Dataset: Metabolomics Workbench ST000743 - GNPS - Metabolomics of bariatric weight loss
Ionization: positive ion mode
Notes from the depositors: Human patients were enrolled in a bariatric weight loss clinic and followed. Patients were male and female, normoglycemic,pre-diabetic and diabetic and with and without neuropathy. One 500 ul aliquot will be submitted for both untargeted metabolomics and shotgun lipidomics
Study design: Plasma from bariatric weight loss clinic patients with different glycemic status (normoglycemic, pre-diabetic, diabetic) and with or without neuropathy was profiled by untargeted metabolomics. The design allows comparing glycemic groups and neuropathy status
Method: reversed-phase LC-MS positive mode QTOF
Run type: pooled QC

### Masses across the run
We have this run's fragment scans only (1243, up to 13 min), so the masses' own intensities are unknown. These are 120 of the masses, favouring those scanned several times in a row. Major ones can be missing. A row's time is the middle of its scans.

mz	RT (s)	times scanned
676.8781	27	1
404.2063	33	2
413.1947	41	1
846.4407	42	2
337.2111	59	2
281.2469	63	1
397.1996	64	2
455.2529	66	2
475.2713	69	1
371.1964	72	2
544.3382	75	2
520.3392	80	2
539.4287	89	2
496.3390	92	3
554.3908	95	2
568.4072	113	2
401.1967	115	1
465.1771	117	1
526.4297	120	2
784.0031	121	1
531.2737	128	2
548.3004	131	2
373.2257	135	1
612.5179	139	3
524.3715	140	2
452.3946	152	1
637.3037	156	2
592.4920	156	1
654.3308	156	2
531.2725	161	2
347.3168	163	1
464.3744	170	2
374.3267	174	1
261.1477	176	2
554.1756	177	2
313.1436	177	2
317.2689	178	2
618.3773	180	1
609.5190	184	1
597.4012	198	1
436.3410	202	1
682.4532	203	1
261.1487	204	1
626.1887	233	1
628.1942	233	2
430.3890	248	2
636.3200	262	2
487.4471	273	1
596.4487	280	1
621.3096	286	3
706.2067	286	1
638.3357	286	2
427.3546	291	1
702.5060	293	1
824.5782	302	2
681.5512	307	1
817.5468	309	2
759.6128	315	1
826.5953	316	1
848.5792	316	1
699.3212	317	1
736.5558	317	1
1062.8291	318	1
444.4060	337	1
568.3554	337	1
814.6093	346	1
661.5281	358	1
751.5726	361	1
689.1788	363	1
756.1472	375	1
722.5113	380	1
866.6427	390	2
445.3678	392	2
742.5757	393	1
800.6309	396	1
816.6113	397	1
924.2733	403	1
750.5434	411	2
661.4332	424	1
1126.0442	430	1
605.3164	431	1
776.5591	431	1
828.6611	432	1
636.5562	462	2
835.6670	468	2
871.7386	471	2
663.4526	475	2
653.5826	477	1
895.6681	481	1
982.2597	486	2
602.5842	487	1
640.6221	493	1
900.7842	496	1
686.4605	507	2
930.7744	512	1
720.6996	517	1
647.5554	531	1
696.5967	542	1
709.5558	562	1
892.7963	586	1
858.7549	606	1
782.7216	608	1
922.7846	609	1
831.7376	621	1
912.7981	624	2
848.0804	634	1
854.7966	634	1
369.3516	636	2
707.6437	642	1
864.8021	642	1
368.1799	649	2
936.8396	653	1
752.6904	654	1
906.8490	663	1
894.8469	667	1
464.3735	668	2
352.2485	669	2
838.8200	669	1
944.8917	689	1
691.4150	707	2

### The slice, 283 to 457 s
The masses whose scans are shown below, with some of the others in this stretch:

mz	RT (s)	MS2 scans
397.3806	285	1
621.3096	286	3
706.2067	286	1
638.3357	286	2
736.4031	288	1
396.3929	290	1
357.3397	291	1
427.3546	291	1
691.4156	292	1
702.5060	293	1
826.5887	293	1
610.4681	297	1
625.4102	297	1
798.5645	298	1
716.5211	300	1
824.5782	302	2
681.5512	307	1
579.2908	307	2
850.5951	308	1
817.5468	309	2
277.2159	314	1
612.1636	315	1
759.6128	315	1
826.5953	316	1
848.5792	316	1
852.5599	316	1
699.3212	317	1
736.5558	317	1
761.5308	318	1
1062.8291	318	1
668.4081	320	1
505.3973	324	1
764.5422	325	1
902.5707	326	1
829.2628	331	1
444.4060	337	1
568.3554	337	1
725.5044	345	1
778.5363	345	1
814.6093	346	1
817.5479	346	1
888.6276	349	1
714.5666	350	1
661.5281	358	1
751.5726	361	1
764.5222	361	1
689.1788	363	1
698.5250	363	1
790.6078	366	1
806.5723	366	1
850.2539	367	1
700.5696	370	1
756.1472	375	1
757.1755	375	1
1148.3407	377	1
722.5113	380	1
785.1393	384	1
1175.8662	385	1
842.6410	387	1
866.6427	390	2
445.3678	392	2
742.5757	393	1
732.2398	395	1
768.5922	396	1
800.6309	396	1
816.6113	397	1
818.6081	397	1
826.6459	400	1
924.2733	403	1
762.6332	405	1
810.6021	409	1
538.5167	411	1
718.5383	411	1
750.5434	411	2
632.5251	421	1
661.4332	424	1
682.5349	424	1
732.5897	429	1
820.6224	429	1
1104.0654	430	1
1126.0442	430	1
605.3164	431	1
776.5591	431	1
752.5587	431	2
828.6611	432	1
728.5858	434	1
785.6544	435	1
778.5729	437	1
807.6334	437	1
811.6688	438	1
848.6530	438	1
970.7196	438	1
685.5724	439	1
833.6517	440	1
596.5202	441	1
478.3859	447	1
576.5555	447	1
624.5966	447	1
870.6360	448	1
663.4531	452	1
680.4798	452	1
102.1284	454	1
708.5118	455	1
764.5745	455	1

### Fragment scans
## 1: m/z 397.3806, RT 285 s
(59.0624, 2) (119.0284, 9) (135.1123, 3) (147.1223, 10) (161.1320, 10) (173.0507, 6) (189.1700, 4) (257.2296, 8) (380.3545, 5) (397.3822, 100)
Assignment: Precursor loses NH3 to 380.3545. Small ions: 161.1320 C12H17+, 135.1123 C5H15N2O2+. No confident formula. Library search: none.

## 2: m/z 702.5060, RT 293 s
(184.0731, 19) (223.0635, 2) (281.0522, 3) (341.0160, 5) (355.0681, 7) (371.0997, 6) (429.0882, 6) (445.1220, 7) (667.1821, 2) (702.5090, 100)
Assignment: Fragments are those of a phosphatidylcholine. Mass fits PC 30:2, C38H72NO8P, as [M+H]+.
Assigned peaks:
702.5090 = C38H73NO8P+ (precursor)
223.0635 = C14H9NO2+•
184.0731 = C5H15NO4P+

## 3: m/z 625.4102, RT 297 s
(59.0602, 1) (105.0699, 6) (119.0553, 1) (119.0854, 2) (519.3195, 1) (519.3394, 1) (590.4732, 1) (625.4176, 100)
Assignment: Small ions: 119.0854 C9H11+, 105.0699 C8H9+, 59.0602 C2H7N2+. No confident formula. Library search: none.

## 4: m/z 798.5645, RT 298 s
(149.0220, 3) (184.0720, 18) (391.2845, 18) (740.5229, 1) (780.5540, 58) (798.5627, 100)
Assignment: C44H81NO9P+; most likely C44H80NO9P as [M+H]+. No structure assigned. Confidence 0.91. Likely class: Glycerophospholipids.
Assigned peaks:
798.5627 = C44H81NO9P+ (precursor)
780.5540 = C44H79NO8P+ loss of H2O
391.2845 = C24H39O4+

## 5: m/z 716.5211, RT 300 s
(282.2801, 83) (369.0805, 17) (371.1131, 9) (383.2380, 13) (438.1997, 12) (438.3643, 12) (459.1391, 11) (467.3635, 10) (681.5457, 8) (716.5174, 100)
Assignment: Ion formula probably C39H75NO8P+. Confidence 0.84. Likely class: Glycerophospholipids.
Assigned peaks:
716.5174 = C39H75NO8P+ (precursor)
467.3635 = C28H52O3P+
383.2380 = C28H31O+
282.2801 = C18H36NO+
Candidates for C39H74NO8P [M+H]+, with the chance of each:
CCCCCC=CCC=CCCCCCCCC(=O)OCC(O)COP(=O)(O)OCCNC(=O)CCCCCCCCCCCCCCC: 0.13
CCCCCCC=CC=CCCCCCCCC(=O)OCC(O)COP(=O)(O)OCCNC(=O)CCCCCCCCCCCCCCC: 0.09
other: 0.78

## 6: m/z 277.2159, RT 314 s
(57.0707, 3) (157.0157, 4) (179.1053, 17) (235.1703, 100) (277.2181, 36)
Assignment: C18H29O2+; most likely C18H28O2 as [M+H]+. No structure assigned. Confidence 0.97.
Assigned peaks:
277.2181 = C18H29O2+ (precursor)
235.1703 = C15H23O2+ loss of C3H6

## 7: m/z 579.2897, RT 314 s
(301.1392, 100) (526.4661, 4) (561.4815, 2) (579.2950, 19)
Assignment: Composition C32H44NaO8+; not identified further. Confidence 0.96.
Assigned peaks:
579.2950 = C32H44NaO8+ (precursor)
301.1392 = C16H22NaO4+

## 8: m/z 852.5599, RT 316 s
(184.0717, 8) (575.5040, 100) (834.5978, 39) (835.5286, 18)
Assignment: C43H83NO13P+; most likely C43H79O13P as [M+NH4]+. No structure assigned. Confidence 0.96. Likely class: Glycerophospholipids.
Assigned peaks:
835.5286 = C43H80O13P+ loss of NH3
575.5040 = C37H67O4+

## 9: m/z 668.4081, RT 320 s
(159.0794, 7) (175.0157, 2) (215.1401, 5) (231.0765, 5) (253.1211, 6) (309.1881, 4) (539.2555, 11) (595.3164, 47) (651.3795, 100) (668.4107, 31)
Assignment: Precursor loses NH3 to 651.3795. Candidate ion formulas, none certain: C38H58N3O5S+, score 0.10. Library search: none.

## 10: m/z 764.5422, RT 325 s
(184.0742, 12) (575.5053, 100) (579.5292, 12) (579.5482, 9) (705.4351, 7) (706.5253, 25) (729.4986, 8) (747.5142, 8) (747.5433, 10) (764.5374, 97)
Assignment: Fragments are those of a phosphatidylglycerol (or its isomer BMP). Mass fits PG 34:2, C40H75O10P, as [M+NH4]+. Sum composition; the individual chains are not resolved.
Assigned peaks:
764.5374 = C40H79NO10P+ (precursor)
747.5142 = C40H76O10P+ loss of NH3
575.5053 = C37H67O4+

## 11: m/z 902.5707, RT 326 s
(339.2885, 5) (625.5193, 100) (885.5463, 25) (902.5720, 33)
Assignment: C47H85NO13P+; most likely C47H81O13P as [M+NH4]+. No structure assigned. Confidence 1.00. Likely class: Glycerophospholipids.
Assigned peaks:
902.5720 = C47H85NO13P+ (precursor)
885.5463 = C47H82O13P+ loss of NH3
339.2885 = C21H39O3+

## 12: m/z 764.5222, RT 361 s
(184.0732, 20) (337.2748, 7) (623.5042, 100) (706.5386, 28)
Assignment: Composition C43H75NO8P+; not identified further. Confidence 0.99. Likely class: Glycerophospholipids.
Assigned peaks:
623.5042 = C41H67O4+
337.2748 = C21H37O3+
184.0732 = C5H15NO4P+

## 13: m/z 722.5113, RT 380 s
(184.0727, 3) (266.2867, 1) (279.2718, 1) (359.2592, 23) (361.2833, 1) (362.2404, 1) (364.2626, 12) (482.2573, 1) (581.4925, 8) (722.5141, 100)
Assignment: Composition C41H73NO7P+; not identified further. Confidence 1.00. Likely class: Glycerophospholipids.
Assigned peaks:
722.5141 = C41H73NO7P+ (precursor)
581.4925 = C39H65O3+
359.2592 = C23H35O3+
184.0727 = C5H15NO4P+

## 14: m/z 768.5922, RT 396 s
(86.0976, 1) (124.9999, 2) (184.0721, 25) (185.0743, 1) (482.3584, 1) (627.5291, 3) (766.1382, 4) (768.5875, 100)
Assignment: ether phosphatidylcholine; PC O-36:4; C44H82NO7P; [M+H]+. Only the total of carbons and double bonds is known.
Assigned peaks:
768.5875 = C44H83NO7P+ (precursor)
482.3584 = C24H53NO6P+
184.0721 = C5H15NO4P+
124.9999 = C2H6O4P+

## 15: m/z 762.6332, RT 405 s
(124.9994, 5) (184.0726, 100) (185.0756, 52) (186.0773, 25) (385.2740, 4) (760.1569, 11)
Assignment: [M+H]+ of PC O-35:0, C43H88NO7P (rule-based lipid annotation).
Assigned peaks:
385.2740 = C25H37O3+
184.0726 = C5H15NO4P+
124.9994 = C2H6O4P+

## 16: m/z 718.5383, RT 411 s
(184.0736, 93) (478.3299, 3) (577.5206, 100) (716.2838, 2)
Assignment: Composition C39H77NO8P+; not identified further. Confidence 0.99. Likely class: Glycerophospholipids.
Assigned peaks:
577.5206 = C37H69O4+
184.0736 = C5H15NO4P+

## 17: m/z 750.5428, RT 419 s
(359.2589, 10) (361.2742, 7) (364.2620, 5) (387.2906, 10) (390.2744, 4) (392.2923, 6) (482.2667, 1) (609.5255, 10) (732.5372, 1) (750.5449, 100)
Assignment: Composition C43H77NO7P+; not identified further. Confidence 1.00. Likely class: Glycerophospholipids.
Assigned peaks:
750.5449 = C43H77NO7P+ (precursor)
609.5255 = C41H69O3+
482.2667 = C25H41NO6P+
390.2744 = C20H41NO4P+
387.2906 = C25H39O3+
361.2742 = C23H37O3+
359.2589 = C23H35O3+

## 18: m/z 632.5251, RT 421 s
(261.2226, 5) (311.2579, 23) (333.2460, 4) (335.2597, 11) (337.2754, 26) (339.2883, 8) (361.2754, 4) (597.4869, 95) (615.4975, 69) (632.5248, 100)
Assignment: Composition C39H70NO5+; not identified further. Confidence 1.00. Likely class: Glycerolipids.
Assigned peaks:
632.5248 = C39H70NO5+ (precursor)
615.4975 = C39H67O5+ loss of NH3
597.4869 = C39H65O4+ loss of H2O + NH3
361.2754 = C23H37O3+
339.2883 = C21H39O3+
311.2579 = C19H35O3+
261.2226 = C18H29O+

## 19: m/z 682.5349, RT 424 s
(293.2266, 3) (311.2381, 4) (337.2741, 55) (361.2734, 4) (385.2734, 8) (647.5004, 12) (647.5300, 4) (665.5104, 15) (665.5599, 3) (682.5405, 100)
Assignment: Ion formula probably C43H72NO5+.
Assigned peaks:
682.5405 = C43H72NO5+ (precursor)
665.5104 = C43H69O5+ loss of NH3
647.5004 = C43H67O4+ loss of H2O + NH3
385.2734 = C25H37O3+
361.2734 = C23H37O3+
337.2741 = C21H37O3+
311.2381 = C22H31O+
293.2266 = C22H29+

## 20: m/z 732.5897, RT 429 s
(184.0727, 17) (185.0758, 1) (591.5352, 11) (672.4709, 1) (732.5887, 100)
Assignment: Likely the lipid PC O-33:1 (C41H82NO7P, [M+H]+). Confidence 0.82.
Assigned peaks:
732.5887 = C41H83NO7P+ (precursor)
591.5352 = C38H71O4+
184.0727 = C5H15NO4P+

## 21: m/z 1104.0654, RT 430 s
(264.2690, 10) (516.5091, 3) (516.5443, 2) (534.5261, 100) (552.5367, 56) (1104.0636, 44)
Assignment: Ion formula probably C70H139N2O6+. Some main peaks are unassigned, so the spectrum may be mixed.

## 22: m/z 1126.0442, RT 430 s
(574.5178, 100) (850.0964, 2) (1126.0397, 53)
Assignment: Ion formula probably C70H138N2NaO6+. Another ion of the same compound would help confirm this.

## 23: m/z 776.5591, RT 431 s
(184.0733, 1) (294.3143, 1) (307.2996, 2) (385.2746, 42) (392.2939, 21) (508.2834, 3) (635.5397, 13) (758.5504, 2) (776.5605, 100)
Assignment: Appears at about the same time as scan 20, and together they fit one molecule, C41H82NO7P, as [M+H]+ there and [M+2Na-H]+ here. From this scan alone: Tentatively the lipid PE O-40:7 (C45H78NO7P, [M+H]+). Confidence 0.51.
Assigned peaks:
776.5605 = C45H79NO7P+ (precursor)
758.5504 = C45H77NO6P+ loss of H2O
635.5397 = C43H71O3+
508.2834 = C27H43NO6P+
385.2746 = C25H37O3+

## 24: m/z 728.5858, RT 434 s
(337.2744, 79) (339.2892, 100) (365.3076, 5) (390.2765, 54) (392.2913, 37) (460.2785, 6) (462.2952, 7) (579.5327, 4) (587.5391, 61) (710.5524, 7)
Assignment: Candidate ion formulas, none certain: C45H78NO6+, score 0.08. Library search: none.

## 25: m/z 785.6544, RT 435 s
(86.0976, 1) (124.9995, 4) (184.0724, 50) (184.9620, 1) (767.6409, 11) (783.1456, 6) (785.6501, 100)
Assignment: Level 3: SM 40:2;O2 | C45H89N2O6P | [M+H]+.
Assigned peaks:
785.6501 = C45H90N2O6P+ (precursor)
767.6409 = C45H88N2O5P+ loss of H2O
184.0724 = C5H15NO4P+
124.9995 = C2H6O4P+

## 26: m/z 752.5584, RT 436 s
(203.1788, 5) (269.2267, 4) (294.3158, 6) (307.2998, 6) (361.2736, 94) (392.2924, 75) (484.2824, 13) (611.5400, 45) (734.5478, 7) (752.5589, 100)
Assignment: Lipid PE O-38:5 (C43H78NO7P, [M+H]+); chains and positions are not fixed. Confidence 0.99.
Assigned peaks:
752.5589 = C43H79NO7P+ (precursor)
734.5478 = C43H77NO6P+ loss of H2O
611.5400 = C41H71O3+
484.2824 = C25H43NO6P+
361.2736 = C23H37O3+
307.2998 = C21H39O+
294.3158 = C20H40N+
269.2267 = C20H29+
203.1788 = C15H23+

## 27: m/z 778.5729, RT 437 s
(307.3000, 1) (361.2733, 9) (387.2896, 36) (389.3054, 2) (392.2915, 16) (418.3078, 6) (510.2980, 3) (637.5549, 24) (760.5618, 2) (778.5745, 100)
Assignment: Tentatively the lipid PE O-40:6 (C45H80NO7P, [M+H]+). Confidence 0.55.
Assigned peaks:
778.5745 = C45H81NO7P+ (precursor)
760.5618 = C45H79NO6P+ loss of H2O
637.5549 = C43H73O3+
510.2980 = C27H45NO6P+
392.2915 = C20H43NO4P+
389.3054 = C25H41O3+
387.2896 = C25H39O3+
361.2733 = C23H37O3+

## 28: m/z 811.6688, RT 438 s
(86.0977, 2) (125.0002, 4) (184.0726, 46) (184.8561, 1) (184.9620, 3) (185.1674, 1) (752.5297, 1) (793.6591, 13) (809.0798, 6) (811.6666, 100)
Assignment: SM 42:3;O2, C47H91N2O6P, [M+H]+; sphingomyelin by its class-specific fragments. Sum composition; the individual chains are not resolved.
Assigned peaks:
811.6666 = C47H92N2O6P+ (precursor)
793.6591 = C47H90N2O5P+ loss of H2O
184.0726 = C5H15NO4P+
125.0002 = C2H6O4P+

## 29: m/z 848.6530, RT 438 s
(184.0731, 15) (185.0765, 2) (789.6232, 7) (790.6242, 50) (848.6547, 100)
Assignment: Tentatively the lipid PC O-42:6 (C50H90NO7P, [M+H]+). Another ion of the same compound would help confirm this. Confidence 0.57.
Assigned peaks:
848.6547 = C50H91NO7P+ (precursor)
790.6242 = C48H87O6P+•
184.0731 = C5H15NO4P+

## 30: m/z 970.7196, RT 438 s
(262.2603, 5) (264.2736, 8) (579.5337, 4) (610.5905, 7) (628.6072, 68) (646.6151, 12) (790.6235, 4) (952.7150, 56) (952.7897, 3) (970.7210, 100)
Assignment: Composition C54H100NO13+; not identified further. A better scan would help confirm this.

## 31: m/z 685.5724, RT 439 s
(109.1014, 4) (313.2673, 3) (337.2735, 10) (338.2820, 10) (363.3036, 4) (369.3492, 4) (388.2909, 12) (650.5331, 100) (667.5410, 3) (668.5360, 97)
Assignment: Precursor loses H2O + NH3 to 650.5331. Candidate ion formulas, none certain: C39H77N2O7+, score 0.19. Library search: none.

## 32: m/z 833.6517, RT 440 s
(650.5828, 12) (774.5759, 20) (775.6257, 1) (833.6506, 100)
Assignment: Appears at about the same time as scan 28, and the two masses fit one molecule, C47H91N2O6P, as [M+H]+ there and [M+Na]+ here. Likely the lipid SM 42:3;O2 (C47H91N2O6P, [M+Na]+). Confidence 0.82.
Assigned peaks:
833.6506 = C47H91N2NaO6P+ (precursor)
774.5759 = C44H82NNaO6P+ loss of C3H9N

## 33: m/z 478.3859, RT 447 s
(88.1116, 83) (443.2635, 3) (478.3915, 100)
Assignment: Ion formula probably C29H52NO4+. A better scan would help confirm this. Confidence 0.77.
Assigned peaks:
478.3915 = C29H52NO4+ (precursor)
88.1116 = C5H14N+

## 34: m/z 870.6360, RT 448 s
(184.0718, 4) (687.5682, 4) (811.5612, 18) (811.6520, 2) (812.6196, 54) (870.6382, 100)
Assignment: Ion formula probably C50H90NNaO7P+.

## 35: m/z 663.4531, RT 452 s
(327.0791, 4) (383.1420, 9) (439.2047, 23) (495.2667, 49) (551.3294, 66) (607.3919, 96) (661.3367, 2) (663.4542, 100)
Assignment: Putatively Tris(2,4-di-tert-butylphenyl)phosphate (C42H63O4P, [M+H]+): CC(C)(C)c1ccc(OP(=O)(Oc2ccc(C(C)(C)C)cc2C(C)(C)C)Oc2ccc(C(C)(C)C)cc2C(C)(C)C)c(C(C)(C)C)c1. Class: Organic acids and derivatives / Organic phosphoric acids and derivatives.
Assigned peaks:
663.4542 = C42H64O4P+ (precursor)
607.3919 = C38H56O4P+ loss of C4H8
551.3294 = C34H48O4P+
495.2667 = C30H40O4P+
439.2047 = C26H32O4P+
383.1420 = C22H24O4P+

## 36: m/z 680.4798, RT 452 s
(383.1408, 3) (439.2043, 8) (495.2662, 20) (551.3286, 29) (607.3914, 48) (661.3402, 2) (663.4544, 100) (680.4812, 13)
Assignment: Appears at about the same time as scan 35, and together they fit one molecule, C42H63O4P, as [M+H]+ there and [M+NH4]+ here. [M+NH4]+ of C42H63O4P; best candidate, uncertain: Tris(2,4-di-tert-butylphenyl)phosphate, CC(C)(C)c1ccc(OP(=O)(Oc2ccc(C(C)(C)C)cc2C(C)(C)C)Oc2ccc(C(C)(C)C)cc2C(C)(C)C)c(C(C)(C)C)c1. Confidence 0.58. Likely class: Organic phosphoric acids and derivatives.
Assigned peaks:
680.4812 = C42H67NO4P+ (precursor)
663.4544 = C42H64O4P+ loss of NH3
607.3914 = C38H56O4P+ loss of C4H11N
551.3286 = C34H48O4P+
495.2662 = C30H40O4P+
439.2043 = C26H32O4P+
Candidates for C42H63O4P [M+NH4]+, with the chance of each:
Tris(2,4-di-tert-butylphenyl)phosphate, CC(C)(C)c1ccc(OP(=O)(Oc2ccc(C(C)(C)C)cc2C(C)(C)C)Oc2ccc(C(C)(C)C)cc2C(C)(C)C)c(C(C)(C)C)c1: 0.58
tris(3,5-ditert-butylphenyl) phosphate, CC(C)(C)c1cc(OP(=O)(Oc2cc(C(C)(C)C)cc(C(C)(C)C)c2)Oc2cc(C(C)(C)C)cc(C(C)(C)C)c2)cc(C(C)(C)C)c1: 0.04
other: 0.38

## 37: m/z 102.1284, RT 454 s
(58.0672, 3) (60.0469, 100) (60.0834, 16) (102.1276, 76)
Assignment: Ion formula probably C6H16N+.

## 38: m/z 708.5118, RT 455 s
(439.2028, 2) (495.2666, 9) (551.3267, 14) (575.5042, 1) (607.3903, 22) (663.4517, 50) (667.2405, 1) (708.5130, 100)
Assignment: Precursor loses C2H7N to 663.4517. Candidate ion formulas, none certain: C44H71NO4P+, score 0.10. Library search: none.

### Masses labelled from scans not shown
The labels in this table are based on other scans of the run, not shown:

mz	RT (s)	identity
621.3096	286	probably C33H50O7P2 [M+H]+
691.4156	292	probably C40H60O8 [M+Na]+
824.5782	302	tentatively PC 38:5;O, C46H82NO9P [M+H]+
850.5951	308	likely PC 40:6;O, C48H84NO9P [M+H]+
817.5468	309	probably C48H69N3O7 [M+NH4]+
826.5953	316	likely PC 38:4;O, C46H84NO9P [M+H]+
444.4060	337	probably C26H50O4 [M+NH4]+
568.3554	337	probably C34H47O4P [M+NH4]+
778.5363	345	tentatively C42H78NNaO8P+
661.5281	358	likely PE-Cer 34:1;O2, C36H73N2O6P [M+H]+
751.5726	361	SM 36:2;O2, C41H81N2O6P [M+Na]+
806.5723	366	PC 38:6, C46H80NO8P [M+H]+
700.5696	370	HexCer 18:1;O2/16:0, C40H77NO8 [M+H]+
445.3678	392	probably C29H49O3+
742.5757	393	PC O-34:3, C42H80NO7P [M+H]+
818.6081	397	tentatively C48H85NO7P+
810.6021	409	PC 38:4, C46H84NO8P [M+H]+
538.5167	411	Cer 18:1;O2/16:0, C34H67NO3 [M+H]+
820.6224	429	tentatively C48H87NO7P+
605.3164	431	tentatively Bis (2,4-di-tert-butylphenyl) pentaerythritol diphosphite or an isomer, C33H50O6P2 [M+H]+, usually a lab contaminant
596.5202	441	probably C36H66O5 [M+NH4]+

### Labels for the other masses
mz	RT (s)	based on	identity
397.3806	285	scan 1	unknown
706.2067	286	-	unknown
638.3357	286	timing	probably [M+NH4]+ of the molecule that gives 621.3096 (C33H50O7P2)
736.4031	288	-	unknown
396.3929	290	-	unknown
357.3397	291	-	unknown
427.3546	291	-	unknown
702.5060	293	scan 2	PC 30:2, C38H72NO8P [M+H]+
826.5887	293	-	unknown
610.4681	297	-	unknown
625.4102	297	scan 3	unknown
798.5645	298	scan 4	probably C44H80NO9P [M+H]+
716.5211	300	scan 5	tentatively C39H75NO8P+
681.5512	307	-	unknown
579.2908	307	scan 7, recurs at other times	C32H44NaO8+ (perhaps background, or a peak's tail)
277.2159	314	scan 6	probably C18H28O2 [M+H]+
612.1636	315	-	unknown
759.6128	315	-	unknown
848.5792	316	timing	probably [M+Na]+ of the molecule that gives 826.5953 (likely PC 38:4;O)
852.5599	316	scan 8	probably C43H79O13P [M+NH4]+
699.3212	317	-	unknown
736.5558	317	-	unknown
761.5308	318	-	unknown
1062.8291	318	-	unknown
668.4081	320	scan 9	unknown
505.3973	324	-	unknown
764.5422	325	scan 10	PG 34:2 or its isomer BMP, C40H75O10P [M+NH4]+
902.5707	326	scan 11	probably C47H81O13P [M+NH4]+
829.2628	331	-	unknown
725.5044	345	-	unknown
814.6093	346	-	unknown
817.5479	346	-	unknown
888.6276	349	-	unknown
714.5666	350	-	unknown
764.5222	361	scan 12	C43H75NO8P+
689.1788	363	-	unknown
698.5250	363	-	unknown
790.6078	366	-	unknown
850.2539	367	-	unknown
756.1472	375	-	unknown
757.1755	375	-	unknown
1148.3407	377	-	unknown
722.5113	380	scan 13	C41H73NO7P+
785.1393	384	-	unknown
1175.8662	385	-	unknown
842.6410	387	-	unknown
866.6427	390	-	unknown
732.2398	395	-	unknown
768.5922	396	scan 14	PC O-36:4, C44H82NO7P [M+H]+
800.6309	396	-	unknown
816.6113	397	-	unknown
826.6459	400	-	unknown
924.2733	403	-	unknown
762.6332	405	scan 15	PC O-35:0, C43H88NO7P [M+H]+
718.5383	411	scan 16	C39H77NO8P+
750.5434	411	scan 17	C43H77NO7P+
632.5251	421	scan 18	C39H70NO5+
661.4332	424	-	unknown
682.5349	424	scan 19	tentatively C43H72NO5+
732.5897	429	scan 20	likely PC O-33:1, C41H82NO7P [M+H]+
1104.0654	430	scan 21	tentatively C70H139N2O6+ (the spectrum may be mixed)
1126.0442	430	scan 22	tentatively C70H138N2NaO6+
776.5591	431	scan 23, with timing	tentatively PE O-40:7, C45H78NO7P [M+H]+, though it may just be [M+2Na-H]+ of the molecule that gives 732.5897 (likely PC O-33:1)
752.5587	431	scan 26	PE O-38:5, C43H78NO7P [M+H]+
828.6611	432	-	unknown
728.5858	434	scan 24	unknown
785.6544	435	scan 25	SM 40:2;O2, C45H89N2O6P [M+H]+
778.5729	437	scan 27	tentatively PE O-40:6, C45H80NO7P [M+H]+
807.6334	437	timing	probably [M+Na]+ of the molecule that gives 785.6544 (SM 40:2;O2)
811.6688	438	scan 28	SM 42:3;O2, C47H91N2O6P [M+H]+
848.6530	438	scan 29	tentatively PC O-42:6, C50H90NO7P [M+H]+
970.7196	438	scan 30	probably C54H100NO13+
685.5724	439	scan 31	unknown
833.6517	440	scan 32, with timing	probably [M+Na]+ of the molecule that gives 811.6688 (SM 42:3;O2)
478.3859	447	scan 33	tentatively C29H52NO4+
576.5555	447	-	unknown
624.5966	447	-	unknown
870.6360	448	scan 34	tentatively C50H90NNaO7P+
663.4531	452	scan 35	putatively Tris(2,4-di-tert-butylphenyl)phosphate, C42H63O4P [M+H]+, usually a lab contaminant
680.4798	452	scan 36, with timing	probably [M+NH4]+ of the molecule that gives 663.4531 (putatively Tris(2,4-di-tert-butylphenyl)phosphate), usually a lab contaminant
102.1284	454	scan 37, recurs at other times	tentatively C6H16N+ (perhaps background, or a peak's tail)
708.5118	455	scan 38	unknown
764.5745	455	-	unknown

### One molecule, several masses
- At 286 s, 2 masses probably come from one molecule, C33H50O7P2: 621.3096 [M+H]+ and 638.3357 [M+NH4]+.
- At 316 s, 2 masses probably come from one molecule, likely PC 38:4;O (C46H84NO9P): 826.5953 [M+H]+ and 848.5792 [M+Na]+.
- At 435 s, 2 masses probably come from one molecule, SM 40:2;O2 (C45H89N2O6P): 785.6544 [M+H]+ and 807.6334 [M+Na]+.
- At 438 s, 2 masses probably come from one molecule, SM 42:3;O2 (C47H91N2O6P): 811.6688 [M+H]+ and 833.6517 [M+Na]+.
- At 452 s, 2 masses probably come from one molecule, putatively Tris(2,4-di-tert-butylphenyl)phosphate (C42H63O4P), usually a lab contaminant: 663.4531 [M+H]+ and 680.4798 [M+NH4]+.